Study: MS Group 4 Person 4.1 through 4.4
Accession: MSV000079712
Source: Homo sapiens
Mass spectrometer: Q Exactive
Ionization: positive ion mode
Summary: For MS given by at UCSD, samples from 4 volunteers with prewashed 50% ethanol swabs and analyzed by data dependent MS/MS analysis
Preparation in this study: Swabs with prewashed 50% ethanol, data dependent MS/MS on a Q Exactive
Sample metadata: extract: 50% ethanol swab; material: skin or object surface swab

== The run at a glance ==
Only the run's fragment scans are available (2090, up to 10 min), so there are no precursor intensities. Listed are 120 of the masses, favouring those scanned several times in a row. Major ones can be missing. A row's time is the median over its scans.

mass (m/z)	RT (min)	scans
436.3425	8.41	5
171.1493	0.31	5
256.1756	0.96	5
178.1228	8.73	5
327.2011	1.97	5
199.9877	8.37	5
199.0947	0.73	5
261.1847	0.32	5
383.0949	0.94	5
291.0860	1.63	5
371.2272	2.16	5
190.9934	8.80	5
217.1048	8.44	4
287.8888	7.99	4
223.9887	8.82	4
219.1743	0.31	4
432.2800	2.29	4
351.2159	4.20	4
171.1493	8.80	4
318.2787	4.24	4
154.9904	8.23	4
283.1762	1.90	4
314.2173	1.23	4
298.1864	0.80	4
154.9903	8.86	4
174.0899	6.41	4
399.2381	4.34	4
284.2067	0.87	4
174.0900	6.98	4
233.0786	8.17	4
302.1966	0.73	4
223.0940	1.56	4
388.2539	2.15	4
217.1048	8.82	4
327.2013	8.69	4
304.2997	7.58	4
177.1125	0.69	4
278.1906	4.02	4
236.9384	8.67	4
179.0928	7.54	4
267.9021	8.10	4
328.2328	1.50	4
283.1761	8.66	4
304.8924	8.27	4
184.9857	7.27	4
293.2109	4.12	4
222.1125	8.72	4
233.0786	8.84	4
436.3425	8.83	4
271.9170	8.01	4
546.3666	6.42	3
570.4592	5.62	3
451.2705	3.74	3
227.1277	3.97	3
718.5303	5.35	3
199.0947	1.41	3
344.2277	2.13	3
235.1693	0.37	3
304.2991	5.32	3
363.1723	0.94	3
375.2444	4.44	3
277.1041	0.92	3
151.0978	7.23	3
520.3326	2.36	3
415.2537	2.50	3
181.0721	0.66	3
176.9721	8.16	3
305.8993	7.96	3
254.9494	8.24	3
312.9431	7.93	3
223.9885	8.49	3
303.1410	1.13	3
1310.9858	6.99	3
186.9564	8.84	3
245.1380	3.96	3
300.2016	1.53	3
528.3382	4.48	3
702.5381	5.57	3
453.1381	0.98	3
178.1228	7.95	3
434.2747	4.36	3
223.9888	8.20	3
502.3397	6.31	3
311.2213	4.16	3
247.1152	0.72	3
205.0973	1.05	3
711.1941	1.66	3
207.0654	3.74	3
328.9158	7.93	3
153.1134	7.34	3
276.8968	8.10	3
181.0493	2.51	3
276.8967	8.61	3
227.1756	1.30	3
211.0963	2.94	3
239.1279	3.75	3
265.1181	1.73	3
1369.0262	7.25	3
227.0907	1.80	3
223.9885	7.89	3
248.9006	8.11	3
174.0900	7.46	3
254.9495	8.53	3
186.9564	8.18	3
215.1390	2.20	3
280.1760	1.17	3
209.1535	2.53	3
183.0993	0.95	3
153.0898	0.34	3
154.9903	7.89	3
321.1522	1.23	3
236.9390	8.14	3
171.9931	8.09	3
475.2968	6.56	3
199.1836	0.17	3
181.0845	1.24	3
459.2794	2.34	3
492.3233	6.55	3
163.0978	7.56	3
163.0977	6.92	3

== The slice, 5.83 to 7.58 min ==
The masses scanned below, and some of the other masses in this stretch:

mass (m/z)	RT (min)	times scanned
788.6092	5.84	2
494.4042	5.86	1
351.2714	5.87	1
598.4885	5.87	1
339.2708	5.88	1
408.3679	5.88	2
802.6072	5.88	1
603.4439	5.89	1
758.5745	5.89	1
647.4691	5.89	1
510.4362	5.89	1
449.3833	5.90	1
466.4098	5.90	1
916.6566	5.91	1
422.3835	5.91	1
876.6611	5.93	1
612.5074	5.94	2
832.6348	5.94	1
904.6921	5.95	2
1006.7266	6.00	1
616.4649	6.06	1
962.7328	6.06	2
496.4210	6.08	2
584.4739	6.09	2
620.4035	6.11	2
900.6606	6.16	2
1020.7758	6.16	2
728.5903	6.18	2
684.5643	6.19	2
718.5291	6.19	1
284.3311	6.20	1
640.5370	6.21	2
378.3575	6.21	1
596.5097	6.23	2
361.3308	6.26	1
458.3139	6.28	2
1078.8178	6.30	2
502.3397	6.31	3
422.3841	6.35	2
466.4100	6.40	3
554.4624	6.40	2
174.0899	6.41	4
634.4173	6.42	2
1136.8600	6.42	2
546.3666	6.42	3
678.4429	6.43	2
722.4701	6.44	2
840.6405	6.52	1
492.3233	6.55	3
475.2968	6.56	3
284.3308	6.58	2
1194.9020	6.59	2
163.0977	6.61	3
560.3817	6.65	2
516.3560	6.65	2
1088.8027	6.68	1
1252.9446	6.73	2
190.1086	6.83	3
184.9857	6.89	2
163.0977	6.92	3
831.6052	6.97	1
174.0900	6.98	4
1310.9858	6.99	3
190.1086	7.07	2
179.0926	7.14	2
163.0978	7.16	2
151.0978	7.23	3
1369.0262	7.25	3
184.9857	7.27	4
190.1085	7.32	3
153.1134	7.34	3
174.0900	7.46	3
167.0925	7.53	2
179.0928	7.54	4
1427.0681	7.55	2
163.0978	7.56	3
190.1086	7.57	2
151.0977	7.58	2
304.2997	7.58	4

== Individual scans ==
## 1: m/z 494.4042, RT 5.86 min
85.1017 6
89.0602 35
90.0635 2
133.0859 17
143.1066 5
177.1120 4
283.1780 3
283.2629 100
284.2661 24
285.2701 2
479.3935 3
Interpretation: Low-mass fragments fit 89.0602 C4H9O2+, 85.1017 C6H13+. Possible markers: 89.0602 (polyethylene glycol unit). Candidate ion formulas, none certain: C26H56NO7+ 0.21. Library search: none.

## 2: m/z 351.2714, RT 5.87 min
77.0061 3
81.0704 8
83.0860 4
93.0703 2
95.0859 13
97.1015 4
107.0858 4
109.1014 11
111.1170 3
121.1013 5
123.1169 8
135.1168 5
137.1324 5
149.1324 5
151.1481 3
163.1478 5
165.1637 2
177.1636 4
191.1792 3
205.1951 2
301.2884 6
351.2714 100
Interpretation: Low-mass fragments fit 165.1637 C12H21+, 163.1478 C12H19+, 151.1481 C11H19+, 149.1324 C11H17+, 137.1324 C10H17+, 135.1168 C10H15+, 123.1169 C9H15+, 121.1013 C9H13+, 111.1170 C8H15+, 109.1014 C8H13+, 107.0858 C8H11+, 97.1015 C7H13+, 95.0859 C7H11+, 93.0703 C7H9+, 83.0860 C6H11+, 81.0704 C6H9+. Candidate ion formulas, none certain: C22H39OS+ 0.38. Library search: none.

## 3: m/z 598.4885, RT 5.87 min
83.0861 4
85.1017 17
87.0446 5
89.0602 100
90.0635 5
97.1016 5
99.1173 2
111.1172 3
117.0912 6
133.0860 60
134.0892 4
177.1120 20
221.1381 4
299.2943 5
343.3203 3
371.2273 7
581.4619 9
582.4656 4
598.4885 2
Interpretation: Tentatively CCCCCCCCCCCCCCCOCCOCCOCCOCCOCCOCCOCCOCCO or a related isomer (C31H64O9, [M+NH4]+). Likely class: Organooxygen compounds.
Peaks:
  83.0861: C6H11+
  85.1017: C6H13+
  87.0446: C4H7O2+
  97.1016: C7H13+
  117.0912: C6H13O2+
  299.2943: C19H39O2+
  371.2273: C16H35O9+
  581.4619: C31H65O9+ (NH3 lost)
  598.4885: C31H68NO9+ precursor

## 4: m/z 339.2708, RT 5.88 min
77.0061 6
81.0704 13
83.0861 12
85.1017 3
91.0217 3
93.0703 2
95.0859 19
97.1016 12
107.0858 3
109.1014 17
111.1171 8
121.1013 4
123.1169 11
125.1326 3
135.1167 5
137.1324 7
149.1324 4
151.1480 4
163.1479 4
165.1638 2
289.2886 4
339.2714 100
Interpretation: Candidate ion formulas, none certain: C21H39OS+ 0.83. Assuming C21H39OS+: assigned ions: 289.2886 C21H37+, 165.1638 C12H21+, 163.1479 C12H19+, 151.1480 C11H19+, 149.1324 C11H17+, 137.1324 C10H17+, 135.1167 C10H15+, 125.1326 C9H17+, 123.1169 C9H15+, 121.1013 C9H13+, 111.1171 C8H15+, 109.1014 C8H13+, 107.0858 C8H11+, 97.1016 C7H13+, 95.0859 C7H11+, 93.0703 C7H9+, 91.0217 C3H7OS+, 85.1017 C6H13+, 83.0861 C6H11+, 81.0704 C6H9+, 77.0061 C2H5OS+. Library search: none.

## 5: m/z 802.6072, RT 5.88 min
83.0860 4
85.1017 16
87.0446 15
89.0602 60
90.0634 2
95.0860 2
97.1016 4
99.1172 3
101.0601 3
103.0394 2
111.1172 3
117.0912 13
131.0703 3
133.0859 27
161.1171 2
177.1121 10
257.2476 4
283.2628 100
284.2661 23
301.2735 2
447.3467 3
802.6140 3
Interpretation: Low-mass fragments fit 117.0912 C6H13O2+, 89.0602 C4H9O2+, 87.0446 C4H7O2+, 85.1017 C6H13+. Possible markers: 89.0602 (polyethylene glycol unit). No formula scored well. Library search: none.

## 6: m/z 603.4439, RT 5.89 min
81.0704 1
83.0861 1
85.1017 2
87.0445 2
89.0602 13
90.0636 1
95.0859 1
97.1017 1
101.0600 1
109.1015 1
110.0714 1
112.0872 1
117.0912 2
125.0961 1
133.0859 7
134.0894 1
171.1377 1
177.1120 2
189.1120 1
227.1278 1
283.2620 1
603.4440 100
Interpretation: Comes out with scan 3, and the two masses fit one molecule, C31H64O9, as [M+NH4]+ there and [M+Na]+ here. That would make the ion C31H64NaO9+.
Peaks:
  81.0704: C6H9+
  83.0861: C6H11+
  85.1017: C6H13+
  87.0445: C4H7O2+
  95.0859: C7H11+
  97.1017: C7H13+
  101.0600: C5H9O2+
  109.1015: C8H13+
  117.0912: C6H13O2+
  125.0961: C8H13O+
  171.1377: C10H19O2+
  189.1120: C9H17O4+
  227.1278: C12H19O4+
  283.2620: C18H35O2+
  603.4440: C31H64NaO9+ precursor

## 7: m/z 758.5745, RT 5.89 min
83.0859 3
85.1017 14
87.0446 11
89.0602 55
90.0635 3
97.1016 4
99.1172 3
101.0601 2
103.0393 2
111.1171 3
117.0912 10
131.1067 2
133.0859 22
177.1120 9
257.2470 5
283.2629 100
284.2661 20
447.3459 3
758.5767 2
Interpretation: Low-mass fragments fit 117.0912 C6H13O2+, 89.0602 C4H9O2+, 87.0446 C4H7O2+, 85.1017 C6H13+. Possible markers: 89.0602 (polyethylene glycol unit). Candidate ion formulas, none certain: C42H80NO10+ 0.27. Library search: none.

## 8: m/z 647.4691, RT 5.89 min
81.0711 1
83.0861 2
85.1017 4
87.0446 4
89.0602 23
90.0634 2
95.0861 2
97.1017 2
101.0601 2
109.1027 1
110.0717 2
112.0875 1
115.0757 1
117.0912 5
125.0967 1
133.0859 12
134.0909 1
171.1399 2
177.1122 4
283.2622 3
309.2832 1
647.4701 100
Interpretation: Likely formula C33H68O10 ([M+Na]+, ion C33H68NaO10+). Likely class: Organooxygen compounds. This ion alone may not settle the call.
Peaks:
  83.0861: C6H11+
  85.1017: C6H13+
  87.0446: C4H7O2+
  89.0602: C4H9O2+
  95.0861: C7H11+
  97.1017: C7H13+
  101.0601: C5H9O2+
  115.0757: C6H11O2+
  117.0912: C6H13O2+
  125.0967: C8H13O+
  283.2622: C18H35O2+
  647.4701: C33H68NaO10+ precursor

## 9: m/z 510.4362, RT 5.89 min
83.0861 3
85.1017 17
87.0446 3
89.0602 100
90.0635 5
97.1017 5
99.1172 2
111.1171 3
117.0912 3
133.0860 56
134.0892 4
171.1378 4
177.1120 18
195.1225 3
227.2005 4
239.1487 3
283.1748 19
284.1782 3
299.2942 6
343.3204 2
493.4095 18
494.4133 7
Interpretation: Tentatively CCCCCCCCCCCCCCCOCCOCCOCCOCCOCCOCCO or a related isomer (C27H56O7, [M+NH4]+). Likely class: Organooxygen compounds.
Peaks:
  85.1017: C6H13+
  97.1017: C7H13+
  171.1378: C10H19O2+
  283.1748: C12H27O7+
  493.4095: C27H57O7+ (NH3 lost)

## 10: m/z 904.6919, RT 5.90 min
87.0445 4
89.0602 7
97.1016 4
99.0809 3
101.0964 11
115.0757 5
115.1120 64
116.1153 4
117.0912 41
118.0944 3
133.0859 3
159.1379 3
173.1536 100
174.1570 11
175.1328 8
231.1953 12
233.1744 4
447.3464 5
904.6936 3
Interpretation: Tentative composition C46H98NO15+. Likely class: Organooxygen compounds.
Candidates for C46H94O15 [M+NH4]+, with the chance of each:
  CCCCOCC(C)OCC(C)OCC(C)OCC(C)OCC(C)OCC(C)OCC(C)OCC(C)OCC(C)OCC(C)OCC(C)OCC(C)OCC(C)OCC(C)O, p=0.43
  CCCCOC(C)COC(C)COC(C)COC(C)COC(C)COC(C)COC(C)COC(C)COC(C)COC(C)COC(C)COC(C)COC(C)COC(C)CO, p=0.09
  not listed, p=0.48
Peaks:
  89.0602: C4H9O2+
  97.1016: C7H13+
  101.0964: C6H13O+
  115.0757: C6H11O2+
  115.1120: C7H15O+
  117.0912: C6H13O2+
  173.1536: C10H21O2+
  175.1328: C9H19O3+
  231.1953: C13H27O3+
  447.3464: C28H47O4+
  904.6936: C46H98NO15+ precursor

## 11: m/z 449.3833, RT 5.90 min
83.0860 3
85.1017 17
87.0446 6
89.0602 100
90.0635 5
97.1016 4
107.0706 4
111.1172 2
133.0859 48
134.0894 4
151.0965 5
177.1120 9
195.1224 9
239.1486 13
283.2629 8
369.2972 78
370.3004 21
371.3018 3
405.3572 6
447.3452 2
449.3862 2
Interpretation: Tentatively CCCCCCCCCCCCCCCOCCOCCOCCOCCOCCO or a related isomer (C25H52O6, [M+H]+). Likely class: Organooxygen compounds.
Peaks:
  85.1017: C6H13+
  87.0446: C4H7O2+
  97.1016: C7H13+
  107.0706: C4H11O3+
  151.0965: C6H15O4+
  195.1224: C8H19O5+
  239.1486: C10H23O6+
  405.3572: C23H49O5+ (C2H4O lost)
  449.3862: C25H53O6+ precursor

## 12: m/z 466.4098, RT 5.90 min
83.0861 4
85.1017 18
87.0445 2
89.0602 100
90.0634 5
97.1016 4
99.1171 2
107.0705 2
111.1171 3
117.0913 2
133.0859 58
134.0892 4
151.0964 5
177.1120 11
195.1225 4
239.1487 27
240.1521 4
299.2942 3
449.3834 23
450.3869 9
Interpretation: Appears at about the same time as scan 11, and together they fit one molecule, C25H52O6, as [M+H]+ there and [M+NH4]+ here. Tentatively CCCCCCCCCCCCCCCOCCOCCOCCOCCOCCO or a related isomer (C25H52O6, [M+NH4]+). Likely class: Organooxygen compounds.
Peaks:
  85.1017: C6H13+
  97.1016: C7H13+
  151.0964: C6H15O4+
  239.1487: C10H23O6+
  449.3834: C25H53O6+ (NH3 lost)

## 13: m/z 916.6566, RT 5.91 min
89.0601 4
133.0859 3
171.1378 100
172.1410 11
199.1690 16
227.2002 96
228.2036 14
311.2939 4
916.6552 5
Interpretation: Likely formula C46H90O16 ([M+NH4]+, ion C46H94NO16+).
Candidates for C46H90O16 [M+NH4]+, with the chance of each:
  CCCCCCCCCCCC(=O)OCCOCCOCCOCCOCCOCCOCCOCCOCCOCCOCCOCCOCCOC(=O)CCCCCCC (in silico), p=0.22
  not listed, p=0.78
Peaks:
  89.0601: C4H9O2+
  171.1378: C10H19O2+
  199.1690: C12H23O2+
  227.2002: C14H27O2+
  916.6552: C46H94NO16+ precursor

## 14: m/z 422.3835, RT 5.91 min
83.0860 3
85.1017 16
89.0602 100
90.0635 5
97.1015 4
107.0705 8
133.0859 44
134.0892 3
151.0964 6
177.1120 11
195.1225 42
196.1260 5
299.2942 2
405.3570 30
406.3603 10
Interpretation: Tentatively 2-[2-[2-(2-pentadecoxyethoxy)ethoxy]ethoxy]ethanol, CCCCCCCCCCCCCCCOCCOCCOCCOCCO or a related isomer (C23H48O5, [M+NH4]+). Likely class: Organooxygen compounds.
Peaks:
  85.1017: C6H13+
  107.0705: C4H11O3+
  151.0964: C6H15O4+
  195.1225: C8H19O5+
  405.3570: C23H49O5+ (NH3 lost)

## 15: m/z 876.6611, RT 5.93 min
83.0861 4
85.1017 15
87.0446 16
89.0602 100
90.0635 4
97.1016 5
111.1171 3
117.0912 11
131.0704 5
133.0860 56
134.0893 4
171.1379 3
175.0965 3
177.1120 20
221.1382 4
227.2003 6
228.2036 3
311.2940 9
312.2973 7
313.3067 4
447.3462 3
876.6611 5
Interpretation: Likely formula C44H90O15 ([M+NH4]+, ion C44H94NO15+).
Candidates for C44H90O15 [M+NH4]+, with the chance of each:
  CCCCCCCCCCCCCCCCOCCOCCOCCOCCOCCOCCOCCOCCOCCOCCOCCOCCOCCOCCO, p=0.43
  not listed, p=0.57
Peaks:
  85.1017: C6H13+
  87.0446: C4H7O2+
  89.0602: C4H9O2+
  97.1016: C7H13+
  117.0912: C6H13O2+
  131.0704: C6H11O3+
  227.2003: C14H27O2+
  311.2940: C20H39O2+
  876.6611: C44H94NO15+ precursor

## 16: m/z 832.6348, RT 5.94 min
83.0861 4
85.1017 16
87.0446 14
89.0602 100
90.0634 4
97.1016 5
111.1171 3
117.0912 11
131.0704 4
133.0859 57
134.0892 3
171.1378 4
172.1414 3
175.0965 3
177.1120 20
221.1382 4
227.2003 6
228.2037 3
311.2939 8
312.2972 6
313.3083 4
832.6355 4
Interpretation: Likely formula C42H86O14 ([M+NH4]+, ion C42H90NO14+). Likely class: Organooxygen compounds.
Peaks:
  85.1017: C6H13+
  87.0446: C4H7O2+
  89.0602: C4H9O2+
  97.1016: C7H13+
  117.0912: C6H13O2+
  131.0704: C6H11O3+
  227.2003: C14H27O2+
  311.2939: C20H39O2+
  832.6355: C42H90NO14+ precursor

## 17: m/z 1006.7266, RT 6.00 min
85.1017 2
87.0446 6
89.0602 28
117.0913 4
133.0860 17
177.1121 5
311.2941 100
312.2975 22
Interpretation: Likely formula C50H100O18 ([M+NH4]+, ion C50H104NO18+).
Candidates for C50H100O18 [M+NH4]+, with the chance of each:
  CCCCCCCCCCCCCCCCCC(=O)OCCOCCOCCOCCOCCOCCOCCOCCOCCOCCOCCOCCOCCOCCOCCOCCO (in silico), p=0.21
  not listed, p=0.79
Peaks:
  87.0446: C4H7O2+
  89.0602: C4H9O2+
  311.2941: C20H39O2+

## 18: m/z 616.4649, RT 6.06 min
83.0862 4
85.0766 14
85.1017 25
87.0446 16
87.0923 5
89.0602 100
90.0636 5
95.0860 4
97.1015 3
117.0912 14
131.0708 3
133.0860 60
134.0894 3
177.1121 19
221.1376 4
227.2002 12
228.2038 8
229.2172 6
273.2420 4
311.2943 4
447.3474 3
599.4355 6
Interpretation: Tentatively CCCCCCCCCCOCCOCCOCCOCCOCCOCCOCCOCCOCCOCCO or a related isomer (C30H62O11, [M+NH4]+). Likely class: Organooxygen compounds.
Candidates for C30H62O11 [M+NH4]+, with the chance of each:
  CCCCCCCCCCOCCOCCOCCOCCOCCOCCOCCOCCOCCOCCO, p=0.27
  not listed, p=0.73
Peaks:
  83.0862: C6H11+
  85.1017: C6H13+
  87.0446: C4H7O2+
  89.0602: C4H9O2+
  117.0912: C6H13O2+
  227.2002: C14H27O2+
  229.2172: C14H29O2+
  273.2420: C16H33O3+
  599.4355: C30H63O11+ (NH3 lost)

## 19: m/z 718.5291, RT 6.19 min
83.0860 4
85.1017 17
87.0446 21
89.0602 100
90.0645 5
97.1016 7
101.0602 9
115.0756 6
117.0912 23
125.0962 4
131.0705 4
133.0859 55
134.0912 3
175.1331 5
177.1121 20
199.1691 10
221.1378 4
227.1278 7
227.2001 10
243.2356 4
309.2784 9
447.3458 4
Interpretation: Tentatively CCCCCCCCCCCOCCOCCOCCOCCOCCOCCOCCOCCOCCOCCOCCOCCO or a related isomer (C35H72O13, [M+NH4]+).
Candidates for C35H72O13 [M+NH4]+, with the chance of each:
  CCCCCCCCCCCOCCOCCOCCOCCOCCOCCOCCOCCOCCOCCOCCOCCO, p=0.28
  not listed, p=0.72
Peaks:
  85.1017: C6H13+
  87.0446: C4H7O2+
  89.0602: C4H9O2+
  97.1016: C7H13+
  101.0602: C5H9O2+
  115.0756: C6H11O2+
  117.0912: C6H13O2+
  175.1331: C9H19O3+
  199.1691: C12H23O2+
  227.1278: C12H19O4+
  227.2001: C14H27O2+
  309.2784: C20H37O2+

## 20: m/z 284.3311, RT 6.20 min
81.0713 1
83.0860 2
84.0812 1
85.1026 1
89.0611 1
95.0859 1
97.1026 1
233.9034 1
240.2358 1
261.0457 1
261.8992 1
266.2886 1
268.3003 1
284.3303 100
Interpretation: Tentative composition C19H42N+. This spectrum alone may not be enough to confirm it.

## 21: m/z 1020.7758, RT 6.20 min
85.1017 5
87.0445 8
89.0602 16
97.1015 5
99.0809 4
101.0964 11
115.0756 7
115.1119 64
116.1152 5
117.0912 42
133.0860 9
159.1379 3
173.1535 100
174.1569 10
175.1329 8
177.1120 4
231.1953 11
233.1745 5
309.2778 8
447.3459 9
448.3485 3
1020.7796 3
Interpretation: Tentative composition C52H110NO17+.
Candidates for C52H106O17 [M+NH4]+, with the chance of each:
  CCCCOCC(C)OCC(C)OCC(C)OCC(C)OCC(C)OCC(C)OCC(C)OCC(C)OCC(C)OCC(C)OCC(C)OCC(C)OCC(C)OCC(C)OCC(C)OCC(C)O, p=0.31
  not listed, p=0.69
Peaks:
  85.1017: C6H13+
  87.0445: C4H7O2+
  89.0602: C4H9O2+
  97.1015: C7H13+
  99.0809: C6H11O+
  101.0964: C6H13O+
  115.0756: C6H11O2+
  115.1119: C7H15O+
  117.0912: C6H13O2+
  173.1535: C10H21O2+
  175.1329: C9H19O3+
  231.1953: C13H27O3+
  233.1745: C12H25O4+
  309.2778: C20H37O2+
  447.3459: C28H47O4+
  1020.7796: C52H110NO17+ precursor

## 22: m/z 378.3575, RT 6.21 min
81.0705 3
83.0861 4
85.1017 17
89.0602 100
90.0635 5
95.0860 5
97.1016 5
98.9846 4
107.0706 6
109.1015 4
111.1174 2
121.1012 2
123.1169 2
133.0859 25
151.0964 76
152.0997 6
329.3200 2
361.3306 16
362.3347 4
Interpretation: Tentatively 2-[2-(2-pentadecoxyethoxy)ethoxy]ethanol, CCCCCCCCCCCCCCCOCCOCCOCCO or a related isomer (C21H44O4, [M+NH4]+).
Peaks:
  85.1017: C6H13+
  95.0860: C7H11+
  97.1016: C7H13+
  107.0706: C4H11O3+
  109.1015: C8H13+
  151.0964: C6H15O4+
  361.3306: C21H45O4+ (NH3 lost)

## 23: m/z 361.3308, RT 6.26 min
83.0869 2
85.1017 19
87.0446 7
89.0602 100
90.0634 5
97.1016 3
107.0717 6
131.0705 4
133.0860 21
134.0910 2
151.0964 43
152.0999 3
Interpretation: Comes out with scan 22, and the two masses fit one molecule, C21H44O4, as [M+NH4]+ there and [M+H]+ here. [M+H]+ of C21H44O4; probably 2-[2-(2-pentadecoxyethoxy)ethoxy]ethanol, CCCCCCCCCCCCCCCOCCOCCOCCO or a near isomer.
Peaks:
  85.1017: C6H13+
  87.0446: C4H7O2+
  151.0964: C6H15O4+

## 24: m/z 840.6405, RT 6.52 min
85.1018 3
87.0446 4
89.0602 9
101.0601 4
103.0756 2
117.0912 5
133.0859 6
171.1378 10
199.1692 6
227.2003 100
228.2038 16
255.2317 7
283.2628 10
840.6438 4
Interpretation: Tentatively CCCCCCCCCCCC(=O)OCCOCCOCCOCCOCCOCCOCCOCCOCCOCCOC(=O)CCCCCCCCCCC or a related isomer (C44H86O13, [M+NH4]+).
Candidates for C44H86O13 [M+NH4]+, with the chance of each:
  CCCCCCCCCCCC(=O)OCCOCCOCCOCCOCCOCCOCCOCCOCCOCCOC(=O)CCCCCCCCCCC, p=0.39
  CCCCCCCCCCCCCC(=O)OCCOCCOCCOCCOCCOCCOCCOCCOCCOCCOC(=O)CCCCCCCCC (in silico), p=0.07
  not listed, p=0.54
Peaks:
  117.0912: C6H13O2+
  171.1378: C10H19O2+
  199.1692: C12H23O2+
  227.2003: C14H27O2+
  255.2317: C16H31O2+
  283.2628: C18H35O2+
  840.6438: C44H90NO13+ precursor

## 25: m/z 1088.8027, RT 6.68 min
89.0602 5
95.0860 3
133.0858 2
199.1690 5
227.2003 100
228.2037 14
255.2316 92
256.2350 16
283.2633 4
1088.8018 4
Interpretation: Tentative composition C56H114NO18+.
Candidates for C56H110O18 [M+NH4]+, with the chance of each:
  CCCCCCCCCCCCCC(=O)OCCOCCOCCOCCOCCOCCOCCOCCOCCOCCOCCOCCOCCOCCOCCOC(=O)CCCCCCCCCCC (in silico), p=0.18
  not listed, p=0.82
Peaks:
  89.0602: C4H9O2+
  199.1690: C12H23O2+
  227.2003: C14H27O2+
  255.2316: C16H31O2+
  1088.8018: C56H114NO18+ precursor

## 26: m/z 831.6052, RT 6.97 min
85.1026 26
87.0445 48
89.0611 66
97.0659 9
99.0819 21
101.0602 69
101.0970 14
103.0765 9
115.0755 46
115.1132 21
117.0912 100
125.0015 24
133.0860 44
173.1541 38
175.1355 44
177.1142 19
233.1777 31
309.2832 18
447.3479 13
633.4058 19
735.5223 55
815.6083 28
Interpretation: Low-mass fragments fit 173.1541 C10H21O2+, 117.0912 C6H13O2+, 115.0755 C6H11O2+, 101.0970 C6H13O+, 101.0602 C5H9O2+, 87.0445 C4H7O2+. No formula scored well. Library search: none.

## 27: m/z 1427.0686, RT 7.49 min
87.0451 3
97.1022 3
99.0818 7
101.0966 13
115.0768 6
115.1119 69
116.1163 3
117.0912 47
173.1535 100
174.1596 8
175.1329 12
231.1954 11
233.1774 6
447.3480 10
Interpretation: Low-mass fragments fit 117.0912 C6H13O2+, 115.1119 C7H15O+, 101.0966 C6H13O+. No formula scored well. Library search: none.

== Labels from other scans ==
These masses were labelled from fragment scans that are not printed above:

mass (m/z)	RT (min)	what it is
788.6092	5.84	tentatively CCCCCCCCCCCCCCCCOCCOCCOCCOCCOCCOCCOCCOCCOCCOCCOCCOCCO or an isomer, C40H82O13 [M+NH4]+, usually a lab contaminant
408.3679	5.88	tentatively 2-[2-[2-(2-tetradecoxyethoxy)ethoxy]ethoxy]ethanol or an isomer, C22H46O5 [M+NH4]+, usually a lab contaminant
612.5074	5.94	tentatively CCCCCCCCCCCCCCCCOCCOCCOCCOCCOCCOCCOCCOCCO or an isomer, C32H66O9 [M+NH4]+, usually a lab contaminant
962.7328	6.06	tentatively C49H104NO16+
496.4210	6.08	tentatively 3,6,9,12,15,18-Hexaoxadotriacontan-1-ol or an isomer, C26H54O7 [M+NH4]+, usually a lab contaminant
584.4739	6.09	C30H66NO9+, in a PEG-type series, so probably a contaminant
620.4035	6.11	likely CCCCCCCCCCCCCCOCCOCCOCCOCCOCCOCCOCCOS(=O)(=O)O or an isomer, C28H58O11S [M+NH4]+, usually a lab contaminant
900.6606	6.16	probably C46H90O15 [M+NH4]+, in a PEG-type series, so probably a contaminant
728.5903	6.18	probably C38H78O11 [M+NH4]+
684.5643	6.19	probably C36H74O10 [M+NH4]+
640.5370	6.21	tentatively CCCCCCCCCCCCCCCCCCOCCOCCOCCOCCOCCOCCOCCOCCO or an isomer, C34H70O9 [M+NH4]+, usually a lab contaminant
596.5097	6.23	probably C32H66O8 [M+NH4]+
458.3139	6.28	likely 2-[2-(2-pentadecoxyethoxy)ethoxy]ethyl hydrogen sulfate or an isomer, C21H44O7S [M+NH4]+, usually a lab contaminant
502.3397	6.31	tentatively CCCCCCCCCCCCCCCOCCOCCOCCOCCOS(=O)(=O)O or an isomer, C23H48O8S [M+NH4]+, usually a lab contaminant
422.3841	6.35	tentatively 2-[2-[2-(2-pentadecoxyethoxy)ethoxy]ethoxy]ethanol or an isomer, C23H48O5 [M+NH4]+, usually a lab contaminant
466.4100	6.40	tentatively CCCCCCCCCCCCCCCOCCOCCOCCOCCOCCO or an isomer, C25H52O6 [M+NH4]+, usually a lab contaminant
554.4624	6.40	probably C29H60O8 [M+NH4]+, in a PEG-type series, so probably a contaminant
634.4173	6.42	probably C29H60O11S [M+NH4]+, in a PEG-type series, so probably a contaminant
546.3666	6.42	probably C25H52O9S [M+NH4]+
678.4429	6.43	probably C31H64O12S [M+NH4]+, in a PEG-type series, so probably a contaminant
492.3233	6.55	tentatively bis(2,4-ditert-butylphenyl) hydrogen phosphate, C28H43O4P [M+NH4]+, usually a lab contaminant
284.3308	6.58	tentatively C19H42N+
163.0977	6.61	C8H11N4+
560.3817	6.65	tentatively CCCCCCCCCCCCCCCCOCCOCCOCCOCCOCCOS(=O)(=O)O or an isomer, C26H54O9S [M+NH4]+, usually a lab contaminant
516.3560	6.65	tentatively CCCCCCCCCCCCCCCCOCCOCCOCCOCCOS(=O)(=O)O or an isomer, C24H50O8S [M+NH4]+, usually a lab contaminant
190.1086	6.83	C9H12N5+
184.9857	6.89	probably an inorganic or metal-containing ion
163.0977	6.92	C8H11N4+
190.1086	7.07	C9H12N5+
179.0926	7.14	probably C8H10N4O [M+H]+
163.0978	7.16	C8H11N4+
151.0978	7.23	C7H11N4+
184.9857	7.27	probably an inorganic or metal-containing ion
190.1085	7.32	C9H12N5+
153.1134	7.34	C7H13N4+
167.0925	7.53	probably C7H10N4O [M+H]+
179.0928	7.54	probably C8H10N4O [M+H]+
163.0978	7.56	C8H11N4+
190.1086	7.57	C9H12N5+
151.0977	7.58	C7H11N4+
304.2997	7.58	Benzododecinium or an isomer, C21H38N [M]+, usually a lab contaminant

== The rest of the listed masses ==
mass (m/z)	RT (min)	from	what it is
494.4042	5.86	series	likely a PEG-type polymer or detergent, in a series 44.026 Da apart in neutral mass
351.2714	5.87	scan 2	not assigned
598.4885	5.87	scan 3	tentatively CCCCCCCCCCCCCCCOCCOCCOCCOCCOCCOCCOCCOCCO or an isomer, C31H64O9 [M+NH4]+, usually a lab contaminant
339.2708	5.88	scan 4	not assigned
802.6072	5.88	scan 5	not assigned
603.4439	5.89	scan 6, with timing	probably [M+Na]+ of the molecule that gives 598.4885 (tentatively CCCCCCCCCCCCCCCOCCOCCOCCOCCOCCOCCOCCOCCO or an isomer), usually a lab contaminant
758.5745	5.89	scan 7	not assigned
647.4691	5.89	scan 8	probably C33H68O10 [M+Na]+
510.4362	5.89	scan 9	tentatively CCCCCCCCCCCCCCCOCCOCCOCCOCCOCCOCCO or an isomer, C27H56O7 [M+NH4]+, usually a lab contaminant
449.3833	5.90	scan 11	tentatively CCCCCCCCCCCCCCCOCCOCCOCCOCCOCCO or an isomer, C25H52O6 [M+H]+, usually a lab contaminant
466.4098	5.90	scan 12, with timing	probably [M+NH4]+ of the molecule that gives 449.3833 (tentatively CCCCCCCCCCCCCCCOCCOCCOCCOCCOCCO or an isomer), usually a lab contaminant
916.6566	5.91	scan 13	probably C46H90O16 [M+NH4]+, in a PEG-type series, so probably a contaminant
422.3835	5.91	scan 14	tentatively 2-[2-[2-(2-pentadecoxyethoxy)ethoxy]ethoxy]ethanol or an isomer, C23H48O5 [M+NH4]+, usually a lab contaminant
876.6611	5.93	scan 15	probably C44H90O15 [M+NH4]+
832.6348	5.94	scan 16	probably C42H86O14 [M+NH4]+
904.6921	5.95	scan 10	tentatively C46H98NO15+
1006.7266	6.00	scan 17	probably C50H100O18 [M+NH4]+
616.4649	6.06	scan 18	tentatively CCCCCCCCCCOCCOCCOCCOCCOCCOCCOCCOCCOCCOCCO or an isomer, C30H62O11 [M+NH4]+, usually a lab contaminant
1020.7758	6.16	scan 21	tentatively C52H110NO17+
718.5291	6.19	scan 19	tentatively CCCCCCCCCCCOCCOCCOCCOCCOCCOCCOCCOCCOCCOCCOCCOCCO or an isomer, C35H72O13 [M+NH4]+, usually a lab contaminant
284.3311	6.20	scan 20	tentatively C19H42N+
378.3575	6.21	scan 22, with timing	probably [M+NH4]+ of the molecule that gives 361.3308 (likely 2-[2-(2-pentadecoxyethoxy)ethoxy]ethanol or an isomer), usually a lab contaminant
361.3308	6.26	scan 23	likely 2-[2-(2-pentadecoxyethoxy)ethoxy]ethanol or an isomer, C21H44O4 [M+H]+, usually a lab contaminant
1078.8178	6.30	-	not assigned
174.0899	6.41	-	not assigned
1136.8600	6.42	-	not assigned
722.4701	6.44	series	likely a PEG-type polymer or detergent, in a series 44.026 Da apart in neutral mass
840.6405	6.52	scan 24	tentatively CCCCCCCCCCCC(=O)OCCOCCOCCOCCOCCOCCOCCOCCOCCOCCOC(=O)CCCCCCCCCCC or an isomer, C44H86O13 [M+NH4]+, usually a lab contaminant
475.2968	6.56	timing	probably [M+H]+ of the molecule that gives 492.3233 (C28H43O4P), usually a lab contaminant
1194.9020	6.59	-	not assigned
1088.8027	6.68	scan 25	tentatively C56H114NO18+
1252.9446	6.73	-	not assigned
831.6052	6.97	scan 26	not assigned
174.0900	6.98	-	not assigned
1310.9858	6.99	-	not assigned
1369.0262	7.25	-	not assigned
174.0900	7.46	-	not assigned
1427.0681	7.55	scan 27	not assigned

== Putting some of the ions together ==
- At 5.87 min, 2 masses probably come from one molecule, tentatively CCCCCCCCCCCCCCCOCCOCCOCCOCCOCCOCCOCCOCCO or an isomer (C31H64O9), usually a lab contaminant: 598.4885 [M+NH4]+ and 603.4439 [M+Na]+.
- At 5.90 min, 2 masses probably come from one molecule, tentatively CCCCCCCCCCCCCCCOCCOCCOCCOCCOCCO or an isomer (C25H52O6), usually a lab contaminant: 449.3833 [M+H]+ and 466.4098 [M+NH4]+.
- At 6.26 min, 2 masses probably come from one molecule, likely 2-[2-(2-pentadecoxyethoxy)ethoxy]ethanol or an isomer (C21H44O4), usually a lab contaminant: 361.3308 [M+H]+ and 378.3575 [M+NH4]+.
- At 6.55 min, 2 masses probably come from one molecule, tentatively bis(2,4-ditert-butylphenyl) hydrogen phosphate (C28H43O4P), usually a lab contaminant: 492.3233 [M+NH4]+ and 475.2968 [M+H]+.